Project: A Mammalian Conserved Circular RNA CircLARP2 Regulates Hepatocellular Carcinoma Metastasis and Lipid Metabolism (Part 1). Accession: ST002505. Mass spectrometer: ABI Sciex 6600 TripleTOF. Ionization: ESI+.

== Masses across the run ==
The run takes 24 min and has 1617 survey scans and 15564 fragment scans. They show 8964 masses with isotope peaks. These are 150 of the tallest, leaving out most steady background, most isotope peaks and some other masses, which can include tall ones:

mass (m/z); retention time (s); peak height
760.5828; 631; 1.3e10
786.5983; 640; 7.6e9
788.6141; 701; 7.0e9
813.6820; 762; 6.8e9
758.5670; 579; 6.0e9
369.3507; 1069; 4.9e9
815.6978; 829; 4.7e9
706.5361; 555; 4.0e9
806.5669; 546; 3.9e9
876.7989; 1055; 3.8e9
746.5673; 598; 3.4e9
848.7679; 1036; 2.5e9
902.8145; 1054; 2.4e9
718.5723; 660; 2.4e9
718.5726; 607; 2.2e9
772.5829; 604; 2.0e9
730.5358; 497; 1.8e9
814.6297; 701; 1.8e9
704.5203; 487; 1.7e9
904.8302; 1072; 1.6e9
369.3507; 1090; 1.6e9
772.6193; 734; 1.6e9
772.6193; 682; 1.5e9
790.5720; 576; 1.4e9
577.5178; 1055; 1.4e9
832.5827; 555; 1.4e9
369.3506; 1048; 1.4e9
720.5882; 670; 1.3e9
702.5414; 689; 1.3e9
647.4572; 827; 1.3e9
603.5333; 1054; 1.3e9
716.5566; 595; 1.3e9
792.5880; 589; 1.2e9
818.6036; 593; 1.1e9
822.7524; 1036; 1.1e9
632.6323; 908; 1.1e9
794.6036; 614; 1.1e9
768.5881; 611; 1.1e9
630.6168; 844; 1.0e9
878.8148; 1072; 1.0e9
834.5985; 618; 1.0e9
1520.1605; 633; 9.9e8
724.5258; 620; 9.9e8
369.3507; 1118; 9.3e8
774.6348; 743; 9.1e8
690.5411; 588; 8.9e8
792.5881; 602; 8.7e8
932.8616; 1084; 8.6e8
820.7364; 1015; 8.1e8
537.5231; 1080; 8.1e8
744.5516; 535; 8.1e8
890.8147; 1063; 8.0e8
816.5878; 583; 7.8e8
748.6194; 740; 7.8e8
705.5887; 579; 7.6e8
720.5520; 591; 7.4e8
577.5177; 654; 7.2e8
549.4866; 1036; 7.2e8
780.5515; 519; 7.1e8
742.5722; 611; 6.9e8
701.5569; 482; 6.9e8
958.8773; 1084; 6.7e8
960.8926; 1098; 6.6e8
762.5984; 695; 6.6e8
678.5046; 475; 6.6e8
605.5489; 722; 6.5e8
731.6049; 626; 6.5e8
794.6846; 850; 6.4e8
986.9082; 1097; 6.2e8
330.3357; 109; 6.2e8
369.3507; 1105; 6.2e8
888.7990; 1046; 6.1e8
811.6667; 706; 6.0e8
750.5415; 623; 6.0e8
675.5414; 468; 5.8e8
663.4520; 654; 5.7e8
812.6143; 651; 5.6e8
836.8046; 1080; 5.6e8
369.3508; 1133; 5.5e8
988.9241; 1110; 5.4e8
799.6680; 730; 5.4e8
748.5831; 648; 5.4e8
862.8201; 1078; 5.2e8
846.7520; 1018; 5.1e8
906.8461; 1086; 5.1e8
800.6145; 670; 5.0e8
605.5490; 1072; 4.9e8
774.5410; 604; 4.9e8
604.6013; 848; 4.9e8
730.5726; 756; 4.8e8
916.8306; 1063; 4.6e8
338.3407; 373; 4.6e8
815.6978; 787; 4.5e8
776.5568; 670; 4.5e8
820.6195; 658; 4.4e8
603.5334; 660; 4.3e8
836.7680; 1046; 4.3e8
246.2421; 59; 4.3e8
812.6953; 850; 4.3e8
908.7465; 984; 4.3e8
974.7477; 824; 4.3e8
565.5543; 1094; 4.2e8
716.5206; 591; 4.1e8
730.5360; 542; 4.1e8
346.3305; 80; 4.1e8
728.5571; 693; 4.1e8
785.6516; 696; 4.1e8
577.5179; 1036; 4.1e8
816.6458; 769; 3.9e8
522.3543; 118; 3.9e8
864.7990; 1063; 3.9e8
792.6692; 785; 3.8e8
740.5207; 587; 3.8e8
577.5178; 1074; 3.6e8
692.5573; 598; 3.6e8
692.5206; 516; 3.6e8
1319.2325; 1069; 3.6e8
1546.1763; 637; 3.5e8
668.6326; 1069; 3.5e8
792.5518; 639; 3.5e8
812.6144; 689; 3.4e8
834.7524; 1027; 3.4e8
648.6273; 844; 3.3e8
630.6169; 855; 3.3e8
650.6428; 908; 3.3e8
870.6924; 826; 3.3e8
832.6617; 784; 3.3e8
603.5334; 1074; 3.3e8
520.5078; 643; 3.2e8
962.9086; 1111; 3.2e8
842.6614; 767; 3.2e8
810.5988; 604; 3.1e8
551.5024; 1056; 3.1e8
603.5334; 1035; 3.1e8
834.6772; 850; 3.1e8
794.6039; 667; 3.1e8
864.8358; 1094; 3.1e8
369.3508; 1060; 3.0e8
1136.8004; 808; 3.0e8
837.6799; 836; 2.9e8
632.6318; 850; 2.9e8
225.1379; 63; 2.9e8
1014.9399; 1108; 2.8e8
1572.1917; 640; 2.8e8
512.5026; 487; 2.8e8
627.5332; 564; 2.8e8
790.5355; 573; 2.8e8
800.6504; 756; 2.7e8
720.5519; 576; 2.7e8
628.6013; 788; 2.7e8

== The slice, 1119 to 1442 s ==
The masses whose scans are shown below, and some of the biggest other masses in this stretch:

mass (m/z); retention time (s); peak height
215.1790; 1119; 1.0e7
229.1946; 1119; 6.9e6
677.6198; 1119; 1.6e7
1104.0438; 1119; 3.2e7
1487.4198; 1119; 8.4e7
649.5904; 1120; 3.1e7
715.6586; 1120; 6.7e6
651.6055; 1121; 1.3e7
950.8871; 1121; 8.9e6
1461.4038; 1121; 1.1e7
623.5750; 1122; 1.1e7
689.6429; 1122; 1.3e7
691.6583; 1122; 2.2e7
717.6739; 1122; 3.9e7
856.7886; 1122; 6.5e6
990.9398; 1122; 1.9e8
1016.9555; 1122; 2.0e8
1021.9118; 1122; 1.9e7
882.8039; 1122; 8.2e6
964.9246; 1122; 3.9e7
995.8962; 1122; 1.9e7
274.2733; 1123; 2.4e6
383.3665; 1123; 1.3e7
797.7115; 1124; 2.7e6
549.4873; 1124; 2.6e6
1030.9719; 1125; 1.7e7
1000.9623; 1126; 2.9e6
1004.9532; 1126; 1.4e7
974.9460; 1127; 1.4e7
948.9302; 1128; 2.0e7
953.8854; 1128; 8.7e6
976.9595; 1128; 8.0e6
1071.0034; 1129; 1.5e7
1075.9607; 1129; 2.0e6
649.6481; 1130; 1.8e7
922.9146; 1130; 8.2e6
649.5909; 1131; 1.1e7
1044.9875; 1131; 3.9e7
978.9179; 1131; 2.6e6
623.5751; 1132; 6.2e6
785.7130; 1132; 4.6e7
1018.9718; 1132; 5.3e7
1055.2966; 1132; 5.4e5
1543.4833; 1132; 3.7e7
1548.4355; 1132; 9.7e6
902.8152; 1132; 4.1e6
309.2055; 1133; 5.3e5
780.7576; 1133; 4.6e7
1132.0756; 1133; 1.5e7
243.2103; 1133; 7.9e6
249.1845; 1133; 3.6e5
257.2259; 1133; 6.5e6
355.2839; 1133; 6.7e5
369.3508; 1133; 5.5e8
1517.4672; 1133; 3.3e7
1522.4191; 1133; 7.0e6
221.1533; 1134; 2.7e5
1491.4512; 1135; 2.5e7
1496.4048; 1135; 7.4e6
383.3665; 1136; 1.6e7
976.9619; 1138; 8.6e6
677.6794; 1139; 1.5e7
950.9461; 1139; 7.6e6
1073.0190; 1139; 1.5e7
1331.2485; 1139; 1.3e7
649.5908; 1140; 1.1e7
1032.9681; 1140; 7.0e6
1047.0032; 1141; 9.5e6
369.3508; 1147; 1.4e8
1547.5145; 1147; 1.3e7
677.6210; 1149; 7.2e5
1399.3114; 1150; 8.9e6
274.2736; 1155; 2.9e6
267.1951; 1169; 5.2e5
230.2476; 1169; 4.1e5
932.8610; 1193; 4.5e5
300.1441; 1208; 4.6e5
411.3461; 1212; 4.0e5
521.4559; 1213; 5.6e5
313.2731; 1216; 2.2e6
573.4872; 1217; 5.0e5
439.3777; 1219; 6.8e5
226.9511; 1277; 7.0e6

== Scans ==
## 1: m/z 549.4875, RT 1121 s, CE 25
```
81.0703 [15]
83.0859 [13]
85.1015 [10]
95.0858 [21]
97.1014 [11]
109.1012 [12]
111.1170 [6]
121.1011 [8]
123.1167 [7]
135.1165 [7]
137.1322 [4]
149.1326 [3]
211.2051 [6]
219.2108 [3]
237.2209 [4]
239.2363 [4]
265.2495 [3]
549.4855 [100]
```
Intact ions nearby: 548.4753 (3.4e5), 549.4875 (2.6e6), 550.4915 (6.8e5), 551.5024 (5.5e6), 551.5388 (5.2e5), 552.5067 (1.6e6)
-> Ion C35H65O4+, likely [M+H-H2O]+ of C35H66O5; structure open. (p = 0.91). Likely class: Glycerolipids.
Annotated peaks:
  81.0703 C6H9+
  83.0859 C6H11+
  85.1015 C6H13+
  95.0858 C7H11+
  97.1014 C7H13+
  109.1012 C8H13+
  111.1170 C8H15+
  121.1011 C9H13+
  123.1167 C9H15+
  135.1165 C10H15+
  137.1322 C10H17+
  149.1326 C11H17+
  211.2051 C14H27O+
  219.2108 C16H27+
  237.2209 C16H29O+
  239.2363 C16H31O+
  549.4855 C35H65O4+ precursor

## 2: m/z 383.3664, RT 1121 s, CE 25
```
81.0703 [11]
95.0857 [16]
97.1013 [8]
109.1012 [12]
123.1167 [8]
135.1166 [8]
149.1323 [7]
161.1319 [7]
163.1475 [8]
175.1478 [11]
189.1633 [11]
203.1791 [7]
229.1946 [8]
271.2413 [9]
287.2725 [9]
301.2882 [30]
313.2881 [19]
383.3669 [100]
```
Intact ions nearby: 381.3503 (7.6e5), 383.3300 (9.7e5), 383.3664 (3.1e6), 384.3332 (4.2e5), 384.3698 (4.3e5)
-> The ion is C28H47+. (p = 0.95). Likely class: Steroids and steroid derivatives.
Annotated peaks:
  81.0703 C6H9+
  95.0857 C7H11+
  97.1013 C7H13+
  109.1012 C8H13+
  123.1167 C9H15+
  135.1166 C10H15+
  149.1323 C11H17+
  161.1319 C12H17+
  163.1475 C12H19+
  175.1478 C13H19+
  189.1633 C14H21+
  203.1791 C15H23+
  229.1946 C17H25+
  271.2413 C20H31+
  301.2882 C22H37+
  383.3669 C28H47+ precursor

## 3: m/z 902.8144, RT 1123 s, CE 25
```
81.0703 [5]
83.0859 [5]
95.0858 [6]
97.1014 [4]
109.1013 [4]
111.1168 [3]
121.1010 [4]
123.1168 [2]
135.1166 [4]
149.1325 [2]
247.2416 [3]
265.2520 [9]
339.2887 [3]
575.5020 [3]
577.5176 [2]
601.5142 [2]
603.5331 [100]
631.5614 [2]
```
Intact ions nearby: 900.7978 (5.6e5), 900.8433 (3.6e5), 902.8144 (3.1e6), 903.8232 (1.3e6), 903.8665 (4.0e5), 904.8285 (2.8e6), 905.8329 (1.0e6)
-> [M+NH4]+ of TG 54:3, C57H104O6 (rule-based lipid annotation).
Annotated peaks:
  81.0703 C6H9+
  83.0859 C6H11+
  95.0858 C7H11+
  97.1014 C7H13+
  109.1013 C8H13+
  135.1166 C10H15+
  265.2520 C18H33O+

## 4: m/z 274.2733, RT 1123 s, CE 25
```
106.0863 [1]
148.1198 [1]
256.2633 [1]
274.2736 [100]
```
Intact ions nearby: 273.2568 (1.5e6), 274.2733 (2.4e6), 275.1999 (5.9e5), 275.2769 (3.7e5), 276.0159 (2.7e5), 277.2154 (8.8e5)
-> The ion is C16H36NO2+. (p = 1.00).
Annotated peaks:
  106.0863 C4H12NO2+
  256.2633 C16H34NO+
  274.2736 C16H36NO2+ precursor

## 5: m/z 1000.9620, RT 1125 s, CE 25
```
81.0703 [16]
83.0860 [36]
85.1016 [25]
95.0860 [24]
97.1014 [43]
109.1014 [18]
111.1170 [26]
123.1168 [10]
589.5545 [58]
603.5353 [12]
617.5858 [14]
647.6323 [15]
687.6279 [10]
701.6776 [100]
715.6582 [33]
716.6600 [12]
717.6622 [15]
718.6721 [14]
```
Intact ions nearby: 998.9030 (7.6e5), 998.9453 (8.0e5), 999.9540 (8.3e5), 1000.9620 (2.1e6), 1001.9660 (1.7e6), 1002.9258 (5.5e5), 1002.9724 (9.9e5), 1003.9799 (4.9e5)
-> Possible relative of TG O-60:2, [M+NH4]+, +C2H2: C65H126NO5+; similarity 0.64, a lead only. Fragments with one fitting formula: 123.1168 C9H15+, 111.1170 C8H15+, 109.1014 C8H13+, 97.1014 C7H13+, 95.0860 C7H11+, 85.1016 C6H13+, 83.0860 C6H11+, 81.0703 C6H9+.

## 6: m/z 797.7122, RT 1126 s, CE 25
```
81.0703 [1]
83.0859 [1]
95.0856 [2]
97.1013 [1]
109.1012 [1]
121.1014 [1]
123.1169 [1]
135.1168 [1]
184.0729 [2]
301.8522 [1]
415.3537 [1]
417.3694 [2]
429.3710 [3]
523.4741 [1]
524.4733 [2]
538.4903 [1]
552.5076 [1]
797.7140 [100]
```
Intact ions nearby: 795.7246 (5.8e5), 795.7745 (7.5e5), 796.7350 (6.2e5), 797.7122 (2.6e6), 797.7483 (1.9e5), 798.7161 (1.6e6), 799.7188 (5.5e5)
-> Fragments with one fitting formula: 135.1168 C10H15+, 123.1169 C9H15+, 121.1014 C9H13+, 109.1012 C8H13+, 97.1013 C7H13+, 95.0856 C7H11+, 83.0859 C6H11+, 81.0703 C6H9+.

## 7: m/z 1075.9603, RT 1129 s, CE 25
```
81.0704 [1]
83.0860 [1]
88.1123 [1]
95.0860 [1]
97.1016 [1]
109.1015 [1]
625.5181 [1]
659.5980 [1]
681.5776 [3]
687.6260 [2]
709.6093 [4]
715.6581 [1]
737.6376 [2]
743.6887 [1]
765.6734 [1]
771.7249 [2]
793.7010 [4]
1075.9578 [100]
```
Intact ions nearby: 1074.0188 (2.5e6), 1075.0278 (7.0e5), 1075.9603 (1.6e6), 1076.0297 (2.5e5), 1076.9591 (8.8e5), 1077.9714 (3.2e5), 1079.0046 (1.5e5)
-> Ion formula probably C69H128NaO6+.
Annotated peaks:
  81.0704 C6H9+
  83.0860 C6H11+
  95.0860 C7H11+
  97.1016 C7H13+
  109.1015 C8H13+
  659.5980 C43H79O4+
  681.5776 C43H78NaO4+
  687.6260 C43H84NaO4+
  709.6093 C45H82NaO4+
  743.6887 C47H92NaO4+
  765.6734 C49H90NaO4+
  771.7249 C51H95O4+
  1075.9578 C69H128NaO6+ precursor

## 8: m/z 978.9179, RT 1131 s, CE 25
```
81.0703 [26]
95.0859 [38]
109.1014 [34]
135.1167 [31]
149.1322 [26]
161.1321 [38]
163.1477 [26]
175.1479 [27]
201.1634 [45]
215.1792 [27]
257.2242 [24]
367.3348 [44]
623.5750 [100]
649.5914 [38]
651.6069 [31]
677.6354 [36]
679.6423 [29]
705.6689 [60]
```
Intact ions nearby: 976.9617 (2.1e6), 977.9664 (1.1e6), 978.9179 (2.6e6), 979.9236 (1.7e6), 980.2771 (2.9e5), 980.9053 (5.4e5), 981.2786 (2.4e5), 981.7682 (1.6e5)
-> Fragments with one fitting formula: 161.1321 C12H17+, 149.1322 C11H17+, 135.1167 C10H15+, 109.1014 C8H13+, 95.0859 C7H11+, 81.0703 C6H9+.

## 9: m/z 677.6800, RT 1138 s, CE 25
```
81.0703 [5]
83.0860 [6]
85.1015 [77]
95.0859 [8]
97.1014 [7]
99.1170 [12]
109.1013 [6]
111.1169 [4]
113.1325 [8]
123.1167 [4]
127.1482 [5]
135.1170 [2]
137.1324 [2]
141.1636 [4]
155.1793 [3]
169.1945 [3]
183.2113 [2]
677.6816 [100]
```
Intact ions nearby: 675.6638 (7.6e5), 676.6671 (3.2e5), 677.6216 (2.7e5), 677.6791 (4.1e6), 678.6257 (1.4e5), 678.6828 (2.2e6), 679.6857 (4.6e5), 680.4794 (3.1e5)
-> Formula candidates: C45H89O3+ 0.87. If right, neutral C45H88O3, [M+H]+. Under C45H89O3+: peaks explained: 169.1945 C12H25+, 141.1636 C10H21+, 127.1482 C9H19+, 123.1167 C9H15+, 113.1325 C8H17+, 111.1169 C8H15+, 109.1013 C8H13+, 99.1170 C7H15+, 97.1014 C7H13+, 95.0859 C7H11+, 85.1015 C6H13+, 83.0860 C6H11+, 81.0703 C6H9+.

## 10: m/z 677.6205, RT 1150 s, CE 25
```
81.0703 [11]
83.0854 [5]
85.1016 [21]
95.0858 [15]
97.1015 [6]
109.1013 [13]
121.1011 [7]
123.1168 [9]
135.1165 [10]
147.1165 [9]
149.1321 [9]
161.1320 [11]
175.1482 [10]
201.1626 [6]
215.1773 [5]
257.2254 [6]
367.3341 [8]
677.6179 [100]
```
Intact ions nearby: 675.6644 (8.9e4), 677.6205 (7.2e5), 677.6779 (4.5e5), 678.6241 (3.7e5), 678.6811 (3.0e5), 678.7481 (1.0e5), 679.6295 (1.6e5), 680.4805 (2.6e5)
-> Formula candidates: C47H81O2+ 0.70. If right, neutral C47H80O2, [M+H]+. Under C47H81O2+: assigned ions: 175.1482 C13H19+, 161.1320 C12H17+, 149.1321 C11H17+, 147.1165 C11H15+, 135.1165 C10H15+, 123.1168 C9H15+, 121.1011 C9H13+, 109.1013 C8H13+, 97.1015 C7H13+, 95.0858 C7H11+, 85.1016 C6H13+, 83.0854 C6H11+, 81.0703 C6H9+.

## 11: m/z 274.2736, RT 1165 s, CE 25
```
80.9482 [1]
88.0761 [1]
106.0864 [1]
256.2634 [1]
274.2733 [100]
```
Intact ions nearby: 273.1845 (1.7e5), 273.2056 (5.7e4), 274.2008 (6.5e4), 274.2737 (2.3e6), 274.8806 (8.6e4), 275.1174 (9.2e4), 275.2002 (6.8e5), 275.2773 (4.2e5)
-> The ion is C16H36NO2+. (p = 1.00).
Annotated peaks:
  88.0761 C4H10NO+
  106.0864 C4H12NO2+
  256.2634 C16H34NO+
  274.2733 C16H36NO2+ precursor

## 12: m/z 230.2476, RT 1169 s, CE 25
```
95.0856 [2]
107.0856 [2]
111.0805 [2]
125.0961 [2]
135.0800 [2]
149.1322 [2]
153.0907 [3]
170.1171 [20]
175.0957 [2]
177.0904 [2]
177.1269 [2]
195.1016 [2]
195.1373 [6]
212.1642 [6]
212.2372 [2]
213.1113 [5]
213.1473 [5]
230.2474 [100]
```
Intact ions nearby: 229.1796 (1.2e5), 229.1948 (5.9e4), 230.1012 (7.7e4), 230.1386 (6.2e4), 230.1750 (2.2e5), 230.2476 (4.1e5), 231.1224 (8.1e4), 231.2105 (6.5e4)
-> Ion formula probably C14H32NO+. This spectrum alone may not be enough to confirm it. The spectrum may be mixed.

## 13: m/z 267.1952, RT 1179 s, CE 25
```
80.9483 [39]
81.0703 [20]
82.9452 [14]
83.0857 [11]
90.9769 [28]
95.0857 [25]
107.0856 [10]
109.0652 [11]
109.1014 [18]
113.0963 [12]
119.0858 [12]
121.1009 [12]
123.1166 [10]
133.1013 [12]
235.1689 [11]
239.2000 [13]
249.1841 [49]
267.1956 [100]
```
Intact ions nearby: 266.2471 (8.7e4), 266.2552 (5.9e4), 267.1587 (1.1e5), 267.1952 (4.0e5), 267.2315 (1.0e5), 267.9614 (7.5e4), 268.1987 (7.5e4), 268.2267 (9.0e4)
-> The ion is C16H27O3+. (p = 0.95).
Annotated peaks:
  81.0703 C6H9+
  83.0857 C6H11+
  95.0857 C7H11+
  107.0856 C8H11+
  109.0652 C7H9O+
  109.1014 C8H13+
  113.0963 C7H13O+
  119.0858 C9H11+
  121.1009 C9H13+
  123.1166 C9H15+
  133.1013 C10H13+
  235.1689 C15H23O2+
  239.2000 C15H27O2+
  267.1956 C16H27O3+ precursor

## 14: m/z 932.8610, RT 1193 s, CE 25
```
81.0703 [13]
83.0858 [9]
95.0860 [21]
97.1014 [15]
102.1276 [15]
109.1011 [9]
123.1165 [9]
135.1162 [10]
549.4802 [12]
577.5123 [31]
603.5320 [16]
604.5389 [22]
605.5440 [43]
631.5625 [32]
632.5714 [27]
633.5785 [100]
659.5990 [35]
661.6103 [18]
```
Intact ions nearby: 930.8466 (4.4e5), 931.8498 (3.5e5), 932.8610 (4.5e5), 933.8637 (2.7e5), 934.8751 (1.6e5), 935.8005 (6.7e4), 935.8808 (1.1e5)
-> The ion is C59H114NO6+.

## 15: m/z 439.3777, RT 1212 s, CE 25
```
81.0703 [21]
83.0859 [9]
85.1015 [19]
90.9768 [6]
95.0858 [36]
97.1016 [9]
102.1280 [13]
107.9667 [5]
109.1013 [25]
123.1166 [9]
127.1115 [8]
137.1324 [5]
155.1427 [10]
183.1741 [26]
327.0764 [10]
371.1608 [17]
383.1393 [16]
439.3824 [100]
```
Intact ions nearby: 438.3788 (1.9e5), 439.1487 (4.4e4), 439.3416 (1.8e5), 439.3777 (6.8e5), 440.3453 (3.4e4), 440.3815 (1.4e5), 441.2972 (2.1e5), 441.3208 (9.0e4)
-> Fragments with one fitting formula: 155.1427 C10H19O+, 137.1324 C10H17+, 127.1115 C8H15O+, 123.1166 C9H15+, 109.1013 C8H13+, 102.1280 C6H16N+, 97.1016 C7H13+, 95.0858 C7H11+, 85.1015 C6H13+, 83.0859 C6H11+, 81.0703 C6H9+.

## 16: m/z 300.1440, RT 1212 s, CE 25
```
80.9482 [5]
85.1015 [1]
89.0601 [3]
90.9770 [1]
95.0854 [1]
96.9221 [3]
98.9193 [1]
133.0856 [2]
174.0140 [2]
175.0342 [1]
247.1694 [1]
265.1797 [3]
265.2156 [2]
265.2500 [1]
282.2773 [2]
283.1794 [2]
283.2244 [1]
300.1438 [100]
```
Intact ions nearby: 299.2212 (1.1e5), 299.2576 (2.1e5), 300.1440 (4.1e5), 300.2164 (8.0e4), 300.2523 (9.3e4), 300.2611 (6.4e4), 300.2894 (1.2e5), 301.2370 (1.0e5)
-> Fragments with one fitting formula: 133.0856 C6H13O3+, 95.0854 C7H11+, 89.0601 C4H9O2+, 85.1015 C6H13+. Commonly read as 133.0856 (polyethylene glycol unit), 89.0601 (polyethylene glycol unit), though other structures fit.

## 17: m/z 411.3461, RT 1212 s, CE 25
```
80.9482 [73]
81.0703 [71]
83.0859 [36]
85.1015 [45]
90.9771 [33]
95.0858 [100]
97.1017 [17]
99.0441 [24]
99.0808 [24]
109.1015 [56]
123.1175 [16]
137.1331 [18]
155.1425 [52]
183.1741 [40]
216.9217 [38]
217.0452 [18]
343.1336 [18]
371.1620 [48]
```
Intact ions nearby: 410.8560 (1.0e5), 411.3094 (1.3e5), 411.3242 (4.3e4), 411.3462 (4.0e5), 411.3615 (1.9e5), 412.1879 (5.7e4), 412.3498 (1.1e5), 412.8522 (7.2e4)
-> Ion formula probably C25H47O4+. This spectrum alone may not be enough to confirm it. (p = 0.83) The spectrum may be mixed.
Annotated peaks:
  81.0703 C6H9+
  83.0859 C6H11+
  85.1015 C6H13+
  95.0858 C7H11+
  97.1017 C7H13+
  99.0441 C5H7O2+
  99.0808 C6H11O+
  109.1015 C8H13+
  123.1175 C9H15+
  137.1331 C10H17+
  155.1425 C10H19O+
  183.1741 C12H23O+

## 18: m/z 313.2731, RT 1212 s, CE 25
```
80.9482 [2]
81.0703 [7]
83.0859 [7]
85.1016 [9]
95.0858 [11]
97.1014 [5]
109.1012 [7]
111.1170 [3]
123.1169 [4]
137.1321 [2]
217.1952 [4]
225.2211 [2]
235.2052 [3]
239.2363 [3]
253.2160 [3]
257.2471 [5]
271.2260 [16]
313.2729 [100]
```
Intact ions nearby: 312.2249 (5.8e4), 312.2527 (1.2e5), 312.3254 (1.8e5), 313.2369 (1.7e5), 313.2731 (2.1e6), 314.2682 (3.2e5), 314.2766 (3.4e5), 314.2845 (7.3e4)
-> The ion is C19H37O3+. (p = 1.00).
Annotated peaks:
  81.0703 C6H9+
  83.0859 C6H11+
  85.1016 C6H13+
  95.0858 C7H11+
  97.1014 C7H13+
  109.1012 C8H13+
  111.1170 C8H15+
  123.1169 C9H15+
  137.1321 C10H17+
  217.1952 C16H25+
  225.2211 C15H29O+
  235.2052 C16H27O+
  239.2363 C16H31O+
  253.2160 C16H29O2+
  257.2471 C16H33O2+
  313.2729 C19H37O3+ precursor

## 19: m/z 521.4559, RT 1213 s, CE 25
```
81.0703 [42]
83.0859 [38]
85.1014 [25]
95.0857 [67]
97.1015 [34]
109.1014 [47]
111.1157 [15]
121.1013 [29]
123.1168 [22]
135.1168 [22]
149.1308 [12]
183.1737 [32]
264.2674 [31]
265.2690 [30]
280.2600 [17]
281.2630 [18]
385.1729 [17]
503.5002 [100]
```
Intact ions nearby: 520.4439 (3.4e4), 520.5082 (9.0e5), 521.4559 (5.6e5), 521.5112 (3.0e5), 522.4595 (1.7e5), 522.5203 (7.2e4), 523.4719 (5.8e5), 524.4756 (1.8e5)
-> Fragments with one fitting formula: 135.1168 C10H15+, 123.1168 C9H15+, 121.1013 C9H13+, 109.1014 C8H13+, 97.1015 C7H13+, 95.0857 C7H11+, 85.1014 C6H13+, 83.0859 C6H11+, 81.0703 C6H9+.

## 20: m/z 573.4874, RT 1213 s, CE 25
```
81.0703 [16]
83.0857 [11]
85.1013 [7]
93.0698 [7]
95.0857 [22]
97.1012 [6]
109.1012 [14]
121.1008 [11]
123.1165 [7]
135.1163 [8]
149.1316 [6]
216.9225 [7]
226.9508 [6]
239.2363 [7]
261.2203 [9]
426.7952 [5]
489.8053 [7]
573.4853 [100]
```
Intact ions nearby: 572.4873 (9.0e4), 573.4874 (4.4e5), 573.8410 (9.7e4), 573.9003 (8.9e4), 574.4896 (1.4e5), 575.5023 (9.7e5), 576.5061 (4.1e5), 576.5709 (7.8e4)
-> Ion formula probably C37H65O4+.
Annotated peaks:
  81.0703 C6H9+
  83.0857 C6H11+
  85.1013 C6H13+
  93.0698 C7H9+
  95.0857 C7H11+
  97.1012 C7H13+
  109.1012 C8H13+
  121.1008 C9H13+
  123.1165 C9H15+
  135.1163 C10H15+
  239.2363 C16H31O+
  573.4853 C37H65O4+ precursor

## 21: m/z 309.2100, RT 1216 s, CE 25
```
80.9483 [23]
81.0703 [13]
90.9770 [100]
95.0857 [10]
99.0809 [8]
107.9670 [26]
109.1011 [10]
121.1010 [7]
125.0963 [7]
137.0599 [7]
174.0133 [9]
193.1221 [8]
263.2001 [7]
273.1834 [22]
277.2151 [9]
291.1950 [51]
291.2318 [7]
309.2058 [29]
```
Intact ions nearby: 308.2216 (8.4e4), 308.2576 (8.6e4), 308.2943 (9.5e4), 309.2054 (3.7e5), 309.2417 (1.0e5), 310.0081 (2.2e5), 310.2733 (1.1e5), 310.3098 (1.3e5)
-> Fragments with one fitting formula: 121.1010 C9H13+, 109.1011 C8H13+, 99.0809 C6H11O+, 95.0857 C7H11+, 81.0703 C6H9+.

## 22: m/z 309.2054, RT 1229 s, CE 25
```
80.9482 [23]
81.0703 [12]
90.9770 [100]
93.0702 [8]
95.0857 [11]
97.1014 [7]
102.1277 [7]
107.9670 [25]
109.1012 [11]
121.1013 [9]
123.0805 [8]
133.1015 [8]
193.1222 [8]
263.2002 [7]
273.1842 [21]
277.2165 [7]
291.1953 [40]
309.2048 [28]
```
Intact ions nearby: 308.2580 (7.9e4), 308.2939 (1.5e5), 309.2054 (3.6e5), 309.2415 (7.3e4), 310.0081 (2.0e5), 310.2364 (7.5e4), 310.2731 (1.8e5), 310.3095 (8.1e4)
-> The ion is C18H29O4+. Another ion of the same compound would help confirm this.

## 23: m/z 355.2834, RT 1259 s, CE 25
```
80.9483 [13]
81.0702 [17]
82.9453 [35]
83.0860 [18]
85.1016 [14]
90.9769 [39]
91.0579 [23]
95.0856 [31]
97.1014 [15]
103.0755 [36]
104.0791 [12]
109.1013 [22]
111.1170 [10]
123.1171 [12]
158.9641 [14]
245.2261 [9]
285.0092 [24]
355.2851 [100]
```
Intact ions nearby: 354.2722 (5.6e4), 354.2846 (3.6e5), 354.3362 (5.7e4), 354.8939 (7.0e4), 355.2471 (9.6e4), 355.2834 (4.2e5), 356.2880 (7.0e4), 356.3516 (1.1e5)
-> Ion formula probably C21H39O4+. This spectrum alone may not be enough to confirm it. (p = 0.77).
Annotated peaks:
  81.0702 C6H9+
  83.0860 C6H11+
  85.1016 C6H13+
  95.0856 C7H11+
  97.1014 C7H13+
  103.0755 C5H11O2+
  109.1013 C8H13+
  111.1170 C8H15+
  123.1171 C9H15+
  245.2261 C18H29+
  355.2851 C21H39O4+ precursor

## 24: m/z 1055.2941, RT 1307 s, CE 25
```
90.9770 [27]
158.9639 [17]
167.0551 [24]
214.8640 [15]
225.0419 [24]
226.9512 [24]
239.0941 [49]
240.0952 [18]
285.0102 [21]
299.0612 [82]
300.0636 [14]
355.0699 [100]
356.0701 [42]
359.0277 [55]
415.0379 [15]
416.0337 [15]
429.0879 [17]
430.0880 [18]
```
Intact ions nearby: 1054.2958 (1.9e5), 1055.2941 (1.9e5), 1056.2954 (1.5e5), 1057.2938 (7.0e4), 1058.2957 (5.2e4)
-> Reads as siloxane background ion. (p = 0.95)

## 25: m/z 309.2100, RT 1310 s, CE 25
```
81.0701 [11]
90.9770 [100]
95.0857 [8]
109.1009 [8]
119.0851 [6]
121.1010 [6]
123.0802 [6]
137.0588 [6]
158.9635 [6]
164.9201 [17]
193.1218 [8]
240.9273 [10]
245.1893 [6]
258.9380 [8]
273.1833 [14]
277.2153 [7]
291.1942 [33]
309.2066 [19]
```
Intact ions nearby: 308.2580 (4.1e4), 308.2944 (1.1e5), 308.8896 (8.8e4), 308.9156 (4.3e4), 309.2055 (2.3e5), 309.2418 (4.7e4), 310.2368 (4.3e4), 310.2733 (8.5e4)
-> Fragments with one fitting formula: 121.1010 C9H13+, 109.1009 C8H13+, 95.0857 C7H11+, 81.0701 C6H9+.

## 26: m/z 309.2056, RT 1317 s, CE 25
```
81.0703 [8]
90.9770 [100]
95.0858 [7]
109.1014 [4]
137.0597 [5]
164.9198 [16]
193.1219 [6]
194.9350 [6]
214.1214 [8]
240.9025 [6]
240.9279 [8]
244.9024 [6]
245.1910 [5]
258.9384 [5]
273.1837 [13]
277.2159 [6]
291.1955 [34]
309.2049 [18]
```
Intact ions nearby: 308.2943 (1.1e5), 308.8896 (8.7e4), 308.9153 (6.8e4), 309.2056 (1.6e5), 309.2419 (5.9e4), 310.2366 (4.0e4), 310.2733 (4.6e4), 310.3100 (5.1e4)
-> Ion formula probably C18H29O4+. Another ion of the same compound would help confirm this. Some main peaks are unassigned, so the spectrum may be mixed. The spectrum may be mixed.

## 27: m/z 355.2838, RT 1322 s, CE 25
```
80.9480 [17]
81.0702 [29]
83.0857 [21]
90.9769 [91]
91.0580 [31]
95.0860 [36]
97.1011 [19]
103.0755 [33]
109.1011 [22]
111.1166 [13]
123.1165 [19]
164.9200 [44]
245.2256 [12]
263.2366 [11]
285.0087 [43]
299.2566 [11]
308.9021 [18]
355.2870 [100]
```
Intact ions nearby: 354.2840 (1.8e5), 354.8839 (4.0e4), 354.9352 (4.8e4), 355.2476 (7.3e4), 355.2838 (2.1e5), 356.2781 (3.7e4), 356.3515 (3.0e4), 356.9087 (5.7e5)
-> Fragments with one fitting formula: 123.1165 C9H15+, 111.1166 C8H15+, 109.1011 C8H13+, 103.0755 C5H11O2+, 97.1011 C7H13+, 95.0860 C7H11+, 83.0857 C6H11+, 81.0702 C6H9+.

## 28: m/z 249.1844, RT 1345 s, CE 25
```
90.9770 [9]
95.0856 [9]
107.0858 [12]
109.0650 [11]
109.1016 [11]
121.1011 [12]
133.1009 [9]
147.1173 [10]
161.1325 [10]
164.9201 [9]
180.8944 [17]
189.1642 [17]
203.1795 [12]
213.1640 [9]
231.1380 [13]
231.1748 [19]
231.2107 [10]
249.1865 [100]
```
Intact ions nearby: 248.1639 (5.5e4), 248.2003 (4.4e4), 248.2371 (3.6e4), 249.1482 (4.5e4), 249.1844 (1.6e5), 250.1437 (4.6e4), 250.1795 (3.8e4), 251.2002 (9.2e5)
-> The ion is C16H25O2+. (p = 0.99).
Annotated peaks:
  95.0856 C7H11+
  107.0858 C8H11+
  109.0650 C7H9O+
  109.1016 C8H13+
  121.1011 C9H13+
  133.1009 C10H13+
  147.1173 C11H15+
  161.1325 C12H17+
  189.1642 C14H21+
  203.1795 C15H23+
  213.1640 C16H21+
  231.1748 C16H23O+
  249.1865 C16H25O2+ precursor

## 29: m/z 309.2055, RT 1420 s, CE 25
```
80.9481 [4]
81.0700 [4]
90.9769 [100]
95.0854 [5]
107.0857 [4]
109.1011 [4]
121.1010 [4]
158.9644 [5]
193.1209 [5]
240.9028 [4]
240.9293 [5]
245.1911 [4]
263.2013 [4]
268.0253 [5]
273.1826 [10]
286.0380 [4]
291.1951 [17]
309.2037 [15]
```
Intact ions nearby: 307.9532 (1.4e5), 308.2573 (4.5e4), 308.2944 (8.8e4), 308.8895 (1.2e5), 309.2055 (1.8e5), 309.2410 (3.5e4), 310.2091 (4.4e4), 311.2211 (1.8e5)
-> Ion formula probably C18H29O4+. Another ion of the same compound would help confirm this. Some main peaks are unassigned, so the spectrum may be mixed.

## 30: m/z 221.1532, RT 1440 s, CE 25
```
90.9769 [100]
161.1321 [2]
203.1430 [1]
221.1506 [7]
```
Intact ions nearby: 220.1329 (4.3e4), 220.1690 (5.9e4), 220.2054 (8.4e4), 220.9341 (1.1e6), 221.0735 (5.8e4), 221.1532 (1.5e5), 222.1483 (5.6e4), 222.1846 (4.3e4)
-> Ion formula probably C14H21O2+. This spectrum alone may not be enough to confirm it. Some main peaks are unassigned, so the spectrum may be mixed. The spectrum may be mixed.

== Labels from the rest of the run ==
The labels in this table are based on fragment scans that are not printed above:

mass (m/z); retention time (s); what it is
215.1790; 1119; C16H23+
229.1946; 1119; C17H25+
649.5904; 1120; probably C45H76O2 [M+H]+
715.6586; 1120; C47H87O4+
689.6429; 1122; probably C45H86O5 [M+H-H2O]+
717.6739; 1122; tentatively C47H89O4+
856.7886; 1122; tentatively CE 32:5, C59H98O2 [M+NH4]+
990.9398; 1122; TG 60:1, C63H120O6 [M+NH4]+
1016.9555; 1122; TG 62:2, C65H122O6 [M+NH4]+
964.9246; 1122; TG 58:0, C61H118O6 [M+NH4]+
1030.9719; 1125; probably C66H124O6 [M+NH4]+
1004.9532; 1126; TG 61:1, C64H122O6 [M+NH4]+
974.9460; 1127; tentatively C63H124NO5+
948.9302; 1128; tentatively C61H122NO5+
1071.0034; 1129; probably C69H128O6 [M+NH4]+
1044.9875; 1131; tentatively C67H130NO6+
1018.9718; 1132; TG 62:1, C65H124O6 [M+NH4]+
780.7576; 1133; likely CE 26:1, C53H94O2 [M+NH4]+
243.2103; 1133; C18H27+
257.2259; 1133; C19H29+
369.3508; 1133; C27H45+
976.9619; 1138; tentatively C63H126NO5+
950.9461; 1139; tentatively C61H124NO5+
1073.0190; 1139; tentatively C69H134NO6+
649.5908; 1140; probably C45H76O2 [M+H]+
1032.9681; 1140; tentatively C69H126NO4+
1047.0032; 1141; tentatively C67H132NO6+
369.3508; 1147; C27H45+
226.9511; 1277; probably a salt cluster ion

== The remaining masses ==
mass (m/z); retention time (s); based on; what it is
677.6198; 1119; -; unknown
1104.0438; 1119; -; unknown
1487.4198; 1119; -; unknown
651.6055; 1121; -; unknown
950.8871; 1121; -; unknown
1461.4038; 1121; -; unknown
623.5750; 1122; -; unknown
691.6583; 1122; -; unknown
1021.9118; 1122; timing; probably [M+Na]+ of the molecule that gives 1016.9555 (TG 62:2)
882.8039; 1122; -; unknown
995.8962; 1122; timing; probably [M+Na]+ of the molecule that gives 990.9398 (TG 60:1)
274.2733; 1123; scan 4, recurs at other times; C16H36NO2+ (perhaps background, or a peak's tail)
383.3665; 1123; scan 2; C28H47+
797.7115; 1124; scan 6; unknown
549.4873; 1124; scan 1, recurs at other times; probably C35H66O5 [M+H-H2O]+ (perhaps background, or a peak's tail)
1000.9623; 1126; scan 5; unknown
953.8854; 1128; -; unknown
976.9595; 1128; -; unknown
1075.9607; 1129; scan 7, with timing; probably [M+Na]+ of the molecule that gives 1071.0034 (C69H128O6)
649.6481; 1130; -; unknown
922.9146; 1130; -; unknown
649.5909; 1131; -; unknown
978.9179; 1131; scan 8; unknown
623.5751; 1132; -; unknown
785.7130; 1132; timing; probably [M+Na]+ of the molecule that gives 780.7576 (likely CE 26:1)
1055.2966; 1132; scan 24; probably a siloxane background ion
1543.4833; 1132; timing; probably [2M+NH4]+ of the molecule that gives 780.7576 (likely CE 26:1)
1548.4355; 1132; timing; probably [2M+Na]+ of the molecule that gives 780.7576 (likely CE 26:1)
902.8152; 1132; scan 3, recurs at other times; TG 54:3, C57H104O6 [M+NH4]+ (perhaps background, or a peak's tail)
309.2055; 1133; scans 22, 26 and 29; probably C18H29O4+
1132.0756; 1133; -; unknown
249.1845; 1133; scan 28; C16H25O2+
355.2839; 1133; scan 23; tentatively C21H39O4+
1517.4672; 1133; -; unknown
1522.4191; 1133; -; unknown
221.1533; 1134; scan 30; tentatively C14H21O2+ (the spectrum may be mixed)
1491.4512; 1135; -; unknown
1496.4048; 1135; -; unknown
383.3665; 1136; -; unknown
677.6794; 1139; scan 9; unknown
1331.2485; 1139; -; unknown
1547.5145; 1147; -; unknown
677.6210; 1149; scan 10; unknown
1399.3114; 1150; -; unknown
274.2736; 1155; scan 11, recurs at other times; C16H36NO2+ (perhaps background, or a peak's tail)
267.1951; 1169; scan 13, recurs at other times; C16H27O3+ (perhaps background, or a peak's tail)
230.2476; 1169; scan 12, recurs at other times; tentatively C14H32NO+ (the spectrum may be mixed) (perhaps background, or a peak's tail)
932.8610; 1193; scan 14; probably C59H114NO6+
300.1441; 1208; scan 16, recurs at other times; unknown (perhaps background, or a peak's tail)
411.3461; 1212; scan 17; tentatively C25H47O4+ (the spectrum may be mixed)
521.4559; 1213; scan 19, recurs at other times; unknown (perhaps background, or a peak's tail)
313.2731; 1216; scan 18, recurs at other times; C19H37O3+ (perhaps background, or a peak's tail)
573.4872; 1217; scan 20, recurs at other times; tentatively C37H65O4+ (perhaps background, or a peak's tail)
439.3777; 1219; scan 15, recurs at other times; unknown (perhaps background, or a peak's tail)

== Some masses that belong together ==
- At 1122 s, 2 masses probably come from one molecule, TG 62:2 (C65H122O6): 1016.9555 [M+NH4]+ and 1021.9118 [M+Na]+.
- At 1122 s, 2 masses probably come from one molecule, TG 60:1 (C63H120O6): 990.9398 [M+NH4]+ and 995.8962 [M+Na]+.
- At 1129 s, 2 masses probably come from one molecule, C69H128O6: 1071.0034 [M+NH4]+ and 1075.9607 [M+Na]+.
- At 1133 s, 4 masses probably come from one molecule, likely CE 26:1 (C53H94O2): 780.7576 [M+NH4]+, 785.7130 [M+Na]+, 1548.4355 [2M+Na]+ and 1543.4833 [2M+NH4]+.